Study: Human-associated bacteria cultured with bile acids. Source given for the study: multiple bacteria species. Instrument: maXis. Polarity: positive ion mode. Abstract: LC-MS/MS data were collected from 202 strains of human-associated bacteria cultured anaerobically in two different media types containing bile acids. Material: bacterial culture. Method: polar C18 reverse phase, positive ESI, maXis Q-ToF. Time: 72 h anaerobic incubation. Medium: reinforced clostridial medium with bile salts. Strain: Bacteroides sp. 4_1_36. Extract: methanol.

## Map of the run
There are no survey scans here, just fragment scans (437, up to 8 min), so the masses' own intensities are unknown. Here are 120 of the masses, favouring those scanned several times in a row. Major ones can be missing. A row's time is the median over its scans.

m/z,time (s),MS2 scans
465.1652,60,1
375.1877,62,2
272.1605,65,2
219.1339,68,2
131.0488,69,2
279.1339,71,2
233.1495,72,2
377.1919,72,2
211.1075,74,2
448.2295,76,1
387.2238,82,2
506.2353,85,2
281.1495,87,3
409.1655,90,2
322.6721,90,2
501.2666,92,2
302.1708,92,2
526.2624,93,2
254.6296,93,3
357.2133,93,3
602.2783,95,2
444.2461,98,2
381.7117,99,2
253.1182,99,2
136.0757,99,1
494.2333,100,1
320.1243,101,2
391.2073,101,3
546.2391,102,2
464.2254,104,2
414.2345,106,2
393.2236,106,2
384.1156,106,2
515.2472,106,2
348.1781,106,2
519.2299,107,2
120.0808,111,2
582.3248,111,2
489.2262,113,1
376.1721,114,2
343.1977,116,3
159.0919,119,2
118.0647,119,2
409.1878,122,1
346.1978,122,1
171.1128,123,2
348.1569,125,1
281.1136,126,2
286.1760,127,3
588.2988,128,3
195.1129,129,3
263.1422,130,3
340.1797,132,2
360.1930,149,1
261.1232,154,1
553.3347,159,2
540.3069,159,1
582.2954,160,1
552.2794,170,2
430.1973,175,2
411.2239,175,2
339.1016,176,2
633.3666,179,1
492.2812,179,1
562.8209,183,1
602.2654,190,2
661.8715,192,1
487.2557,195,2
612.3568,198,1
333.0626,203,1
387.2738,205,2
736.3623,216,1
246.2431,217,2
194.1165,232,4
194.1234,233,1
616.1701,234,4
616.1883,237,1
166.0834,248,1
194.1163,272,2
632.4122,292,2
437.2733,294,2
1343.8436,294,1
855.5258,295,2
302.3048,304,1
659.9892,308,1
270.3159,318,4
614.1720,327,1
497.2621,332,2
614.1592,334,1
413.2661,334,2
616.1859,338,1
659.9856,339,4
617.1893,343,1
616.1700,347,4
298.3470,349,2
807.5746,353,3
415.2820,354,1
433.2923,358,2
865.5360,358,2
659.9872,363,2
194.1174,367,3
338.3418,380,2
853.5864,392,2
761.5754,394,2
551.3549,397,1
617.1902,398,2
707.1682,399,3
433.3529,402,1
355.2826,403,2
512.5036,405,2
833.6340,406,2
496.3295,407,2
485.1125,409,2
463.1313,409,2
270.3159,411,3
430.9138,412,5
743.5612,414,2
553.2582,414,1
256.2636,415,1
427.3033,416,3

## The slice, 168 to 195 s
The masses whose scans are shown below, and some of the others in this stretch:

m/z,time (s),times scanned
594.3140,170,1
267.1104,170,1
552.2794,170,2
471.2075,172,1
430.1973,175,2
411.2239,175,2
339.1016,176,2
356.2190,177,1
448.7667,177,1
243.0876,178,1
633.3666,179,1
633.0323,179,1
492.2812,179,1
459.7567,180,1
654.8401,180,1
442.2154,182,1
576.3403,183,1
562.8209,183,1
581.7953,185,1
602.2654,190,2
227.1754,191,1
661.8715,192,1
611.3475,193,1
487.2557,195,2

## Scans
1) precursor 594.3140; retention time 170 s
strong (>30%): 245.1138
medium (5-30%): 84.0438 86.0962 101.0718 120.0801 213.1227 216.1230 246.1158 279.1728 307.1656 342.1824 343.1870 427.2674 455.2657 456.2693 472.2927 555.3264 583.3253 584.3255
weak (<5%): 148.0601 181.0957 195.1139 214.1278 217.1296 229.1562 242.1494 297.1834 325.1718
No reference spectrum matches. No formula scored well. Low-mass fragments fit 120.0801 C8H10N+, 86.0962 C5H12N+, 84.0438 C4H6NO+.

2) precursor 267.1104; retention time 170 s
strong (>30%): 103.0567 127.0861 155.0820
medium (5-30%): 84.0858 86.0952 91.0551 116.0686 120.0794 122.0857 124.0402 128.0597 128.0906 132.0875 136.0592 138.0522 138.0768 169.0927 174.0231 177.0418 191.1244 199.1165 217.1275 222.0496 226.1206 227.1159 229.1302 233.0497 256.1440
Ion formula probably C11H15N4O4+. A better scan would help confirm this.

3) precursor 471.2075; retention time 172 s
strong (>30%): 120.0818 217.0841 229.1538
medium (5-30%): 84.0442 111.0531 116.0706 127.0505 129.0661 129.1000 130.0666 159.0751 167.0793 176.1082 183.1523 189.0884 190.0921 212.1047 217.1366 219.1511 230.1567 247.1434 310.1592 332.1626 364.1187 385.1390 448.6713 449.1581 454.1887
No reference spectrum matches. No formula scored well. Low-mass fragments fit 116.0706 C5H10NO2+, 84.0442 C4H6NO+.

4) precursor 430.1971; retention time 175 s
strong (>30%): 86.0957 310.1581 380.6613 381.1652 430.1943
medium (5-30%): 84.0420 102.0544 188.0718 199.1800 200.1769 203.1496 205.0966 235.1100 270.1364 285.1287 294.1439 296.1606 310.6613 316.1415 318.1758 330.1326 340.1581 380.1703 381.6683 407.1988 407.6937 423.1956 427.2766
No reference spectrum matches. No formula scored well. Low-mass fragments fit 102.0544 C4H8NO2+, 86.0957 C5H12N+. Commonly read as 86.0957 (leucine or isoleucine immonium), though other structures fit.

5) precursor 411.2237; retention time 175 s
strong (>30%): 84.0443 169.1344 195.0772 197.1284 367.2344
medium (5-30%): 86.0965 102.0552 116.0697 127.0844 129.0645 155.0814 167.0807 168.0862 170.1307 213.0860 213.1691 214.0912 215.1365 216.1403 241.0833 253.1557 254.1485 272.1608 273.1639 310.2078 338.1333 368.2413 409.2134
Ion formula probably C19H31N4O6+. A better scan would help confirm this.
Peaks:
367.2344: C18H31N4O4+
338.1333: C15H20N3O6+
272.1608: C12H22N3O4+
254.1485: C12H20N3O3+
253.1557: C16H19N3+•
213.0860: C9H13N2O4+
197.1284: C10H17N2O2+
195.0772: C9H11N2O3+
167.0807: C8H11N2O2+
155.0814: C7H11N2O2+
116.0697: C5H10NO2+
102.0552: C4H8NO2+
86.0965: C5H12N+
84.0443: C4H6NO+

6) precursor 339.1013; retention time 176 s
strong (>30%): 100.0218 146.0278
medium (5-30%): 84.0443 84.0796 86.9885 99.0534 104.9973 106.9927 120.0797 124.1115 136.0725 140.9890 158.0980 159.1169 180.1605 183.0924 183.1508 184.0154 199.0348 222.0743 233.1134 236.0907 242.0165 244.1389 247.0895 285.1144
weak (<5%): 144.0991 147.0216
Ion formula probably C15H19N2O5S+. A better scan would help confirm this.

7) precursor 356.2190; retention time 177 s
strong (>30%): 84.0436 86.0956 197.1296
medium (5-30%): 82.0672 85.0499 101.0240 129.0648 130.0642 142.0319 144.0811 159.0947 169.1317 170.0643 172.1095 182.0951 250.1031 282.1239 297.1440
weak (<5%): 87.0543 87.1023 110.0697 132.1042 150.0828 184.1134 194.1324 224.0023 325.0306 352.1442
Ion formula probably C17H30N3O5+. A better scan would help confirm this.
Peaks:
297.1440: C14H21N2O5+
182.0951: C13H12N+
144.0811: C10H10N+
130.0642: C9H8N+
129.0648: C5H9N2O2+
101.0240: C4H5O3+
87.0543: C3H7N2O+
86.0956: C5H12N+
84.0436: C4H6NO+

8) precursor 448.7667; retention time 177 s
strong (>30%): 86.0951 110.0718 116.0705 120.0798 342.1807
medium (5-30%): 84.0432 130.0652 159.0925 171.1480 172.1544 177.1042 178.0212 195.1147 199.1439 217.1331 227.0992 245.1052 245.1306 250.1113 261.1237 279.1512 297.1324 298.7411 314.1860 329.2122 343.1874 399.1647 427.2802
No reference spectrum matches. No formula scored well. Low-mass fragments fit 172.1544 C7H18N5+, 130.0652 C9H8N+, 120.0798 C8H10N+, 116.0705 C5H10NO2+. Commonly read as 120.0798 (phenylalanine immonium), though other structures fit.

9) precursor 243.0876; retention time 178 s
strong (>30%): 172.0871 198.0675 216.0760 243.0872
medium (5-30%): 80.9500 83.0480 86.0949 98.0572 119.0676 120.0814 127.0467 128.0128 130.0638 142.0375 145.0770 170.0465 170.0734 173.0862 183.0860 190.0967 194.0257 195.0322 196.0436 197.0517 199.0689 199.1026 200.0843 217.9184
Likely lumichrome, Cc1cc2nc3[nH]c(=O)[nH]c(=O)c3nc2cc1C (C12H10N4O2, [M+H]+).

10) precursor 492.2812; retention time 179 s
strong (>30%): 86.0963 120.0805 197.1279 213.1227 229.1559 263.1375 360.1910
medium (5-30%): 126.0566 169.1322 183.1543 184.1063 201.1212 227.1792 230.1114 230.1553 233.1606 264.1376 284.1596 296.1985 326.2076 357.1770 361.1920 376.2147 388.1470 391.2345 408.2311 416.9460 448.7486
Ion formula probably C24H38N5O6+.
Peaks:
376.2147: C22H26N5O+
360.1910: C19H26N3O4+
357.1770: C15H25N4O6+
326.2076: C16H28N3O4+
284.1596: C13H22N3O4+
264.1376: C18H18NO+
263.1375: C14H19N2O3+
233.1606: C9H21N4O3+
229.1559: C14H19N3+•
227.1792: C17H23+
213.1227: C10H17N2O3+
197.1279: C10H17N2O2+
120.0805: C8H10N+
86.0963: C5H12N+

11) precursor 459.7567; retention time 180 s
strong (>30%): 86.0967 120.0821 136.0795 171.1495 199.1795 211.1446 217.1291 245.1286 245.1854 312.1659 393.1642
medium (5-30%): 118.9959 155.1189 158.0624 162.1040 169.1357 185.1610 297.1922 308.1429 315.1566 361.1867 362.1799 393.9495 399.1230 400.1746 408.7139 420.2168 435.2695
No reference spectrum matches. No formula scored well. Low-mass fragments fit 171.1495 C9H19N2O+, 86.0967 C5H12N+. Commonly read as 86.0967 (leucine or isoleucine immonium), though other structures fit.

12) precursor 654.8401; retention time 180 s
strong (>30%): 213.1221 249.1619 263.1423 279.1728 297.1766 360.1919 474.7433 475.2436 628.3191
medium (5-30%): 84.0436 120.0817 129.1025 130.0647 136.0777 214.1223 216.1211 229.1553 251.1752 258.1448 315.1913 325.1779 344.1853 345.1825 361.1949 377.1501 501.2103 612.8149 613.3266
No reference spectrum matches. No formula scored well. Low-mass fragments fit 130.0647 C9H8N+, 129.1025 C6H13N2O+, 84.0436 C4H6NO+. Commonly read as 84.0436 (glutamate or glutamine fragment), though other structures fit.

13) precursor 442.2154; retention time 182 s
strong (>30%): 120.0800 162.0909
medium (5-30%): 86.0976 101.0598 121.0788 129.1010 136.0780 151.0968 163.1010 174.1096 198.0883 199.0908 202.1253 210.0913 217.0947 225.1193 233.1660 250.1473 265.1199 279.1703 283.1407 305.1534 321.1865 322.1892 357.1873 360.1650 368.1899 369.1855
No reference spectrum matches. No formula scored well. Low-mass fragments fit 120.0800 C8H10N+, 101.0598 C5H9O2+. Commonly read as 120.0800 (phenylalanine immonium), though other structures fit.

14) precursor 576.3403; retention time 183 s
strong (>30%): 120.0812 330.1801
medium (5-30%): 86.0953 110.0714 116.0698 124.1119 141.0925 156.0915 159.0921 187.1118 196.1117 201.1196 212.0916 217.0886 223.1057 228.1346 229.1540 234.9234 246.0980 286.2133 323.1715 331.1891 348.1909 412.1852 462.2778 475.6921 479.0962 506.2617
Ion formula probably C29H46N5O7+. A better scan would help confirm this.
Peaks:
506.2617: C24H36N5O7+
348.1909: C18H26N3O4+
331.1891: C20H27O4+
330.1801: C18H24N3O3+
323.1715: C15H23N4O4+
229.1540: C11H21N2O3+
228.1346: C10H18N3O3+
196.1117: C14H14N+
187.1118: C13H15O+
159.0921: C10H11N2+
124.1119: C8H14N+
120.0812: C8H10N+
116.0698: C5H10NO2+
110.0714: C5H8N3+
86.0953: C5H12N+

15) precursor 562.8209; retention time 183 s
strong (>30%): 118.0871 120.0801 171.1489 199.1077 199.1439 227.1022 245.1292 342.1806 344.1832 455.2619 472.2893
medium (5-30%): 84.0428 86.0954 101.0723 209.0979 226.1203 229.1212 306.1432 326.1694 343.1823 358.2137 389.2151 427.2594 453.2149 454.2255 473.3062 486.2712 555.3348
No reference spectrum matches. No formula scored well. Low-mass fragments fit 120.0801 C8H10N+, 86.0954 C5H12N+. Commonly read as 120.0801 (phenylalanine immonium), though other structures fit.

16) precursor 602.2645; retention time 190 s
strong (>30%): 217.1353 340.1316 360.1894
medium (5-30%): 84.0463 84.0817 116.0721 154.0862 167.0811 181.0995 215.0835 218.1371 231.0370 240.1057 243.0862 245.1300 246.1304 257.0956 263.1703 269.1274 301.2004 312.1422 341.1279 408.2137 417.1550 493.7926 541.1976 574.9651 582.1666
C29H40N5O7S+; most likely C29H39N5O7S as [M+H]+. No structure assigned. A better scan would help confirm this.
Candidates for C29H39N5O7S [M+H]+, with the chance of each:
CSCCC(NC(=O)C1CCC(=O)N1)C(=O)N1CCCC1C(=O)NC(Cc1ccccc1)C(=O)N1CCCC1C(=O)O (in silico) (20%)
other (80%)
Peaks:
541.1976: C28H33N2O7S+
417.1550: C17H27N3O7S+•
341.1279: C14H21N4O4S+
340.1316: C15H22N3O4S+
263.1703: C10H23N4O4+
240.1057: C12H18NO2S+
215.0835: C9H15N2O2S+
181.0995: C6H17N2O2S+
167.0811: C8H11N2O2+
154.0862: C8H12NO2+

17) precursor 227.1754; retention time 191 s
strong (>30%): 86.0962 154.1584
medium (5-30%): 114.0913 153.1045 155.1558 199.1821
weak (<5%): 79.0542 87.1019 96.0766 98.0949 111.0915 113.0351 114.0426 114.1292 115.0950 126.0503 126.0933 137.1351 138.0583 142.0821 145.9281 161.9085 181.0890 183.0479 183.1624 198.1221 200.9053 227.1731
C12H23N2O2+; most likely C12H22N2O2 as [M+H]+. No structure assigned. A better scan would help confirm this.
Candidates for C12H22N2O2 [M+H]+, with the chance of each:
Cyclo(L-leucyl-leucyl), CC(C)CC1NC(=O)C(CC(C)C)NC1=O (30%)
Cyclo-(Leu-Ile), CCC(C)C1N=C(O)C(CC(C)C)N=C1O (9%)
cyclo(L-isoleucyl-isoleucyl), CCC(C)C1NC(=O)C(C(C)CC)NC1=O (5%)
other (56%)
Peaks:
227.1731: precursor
154.1584: C10H20N+
114.0913: C6H12NO+
86.0962: C5H12N+
79.0542: C6H7+

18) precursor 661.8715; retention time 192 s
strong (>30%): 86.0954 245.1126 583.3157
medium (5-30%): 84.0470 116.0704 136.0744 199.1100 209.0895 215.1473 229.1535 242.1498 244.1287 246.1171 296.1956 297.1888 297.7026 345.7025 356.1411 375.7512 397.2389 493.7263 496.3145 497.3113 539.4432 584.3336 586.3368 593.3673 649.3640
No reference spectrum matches. No formula scored well. Low-mass fragments fit 116.0704 C5H10NO2+, 86.0954 C5H12N+. Commonly read as 86.0954 (leucine or isoleucine immonium), though other structures fit.

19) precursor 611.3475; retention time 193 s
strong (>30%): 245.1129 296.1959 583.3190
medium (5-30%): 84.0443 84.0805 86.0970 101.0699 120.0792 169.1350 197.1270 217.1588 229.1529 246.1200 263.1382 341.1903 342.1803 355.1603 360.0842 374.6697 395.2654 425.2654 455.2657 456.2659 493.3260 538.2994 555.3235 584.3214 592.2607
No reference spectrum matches. No formula scored well. Low-mass fragments fit 101.0699 C4H9N2O+, 86.0970 C5H12N+, 84.0805 C5H10N+, 84.0443 C4H6NO+.

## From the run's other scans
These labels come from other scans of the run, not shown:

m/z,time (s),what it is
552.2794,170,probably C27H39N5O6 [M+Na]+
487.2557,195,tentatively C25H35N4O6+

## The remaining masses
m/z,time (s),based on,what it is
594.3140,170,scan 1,unlabelled
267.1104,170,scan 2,tentatively C11H15N4O4+
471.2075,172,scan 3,unlabelled
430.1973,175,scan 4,unlabelled
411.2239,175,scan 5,tentatively C19H31N4O6+
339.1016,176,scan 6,tentatively C15H19N2O5S+
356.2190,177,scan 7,tentatively C17H30N3O5+
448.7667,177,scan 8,unlabelled
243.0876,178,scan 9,"likely lumichrome, C12H10N4O2 [M+H]+"
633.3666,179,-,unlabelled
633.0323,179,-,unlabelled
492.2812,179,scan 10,tentatively C24H38N5O6+
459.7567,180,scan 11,unlabelled
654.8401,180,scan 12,unlabelled
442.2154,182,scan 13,unlabelled
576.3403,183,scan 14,tentatively C29H46N5O7+
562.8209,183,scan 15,unlabelled
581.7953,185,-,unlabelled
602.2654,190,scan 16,probably C29H39N5O7S [M+H]+
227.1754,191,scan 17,probably C12H22N2O2 [M+H]+
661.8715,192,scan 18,unlabelled
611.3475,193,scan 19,unlabelled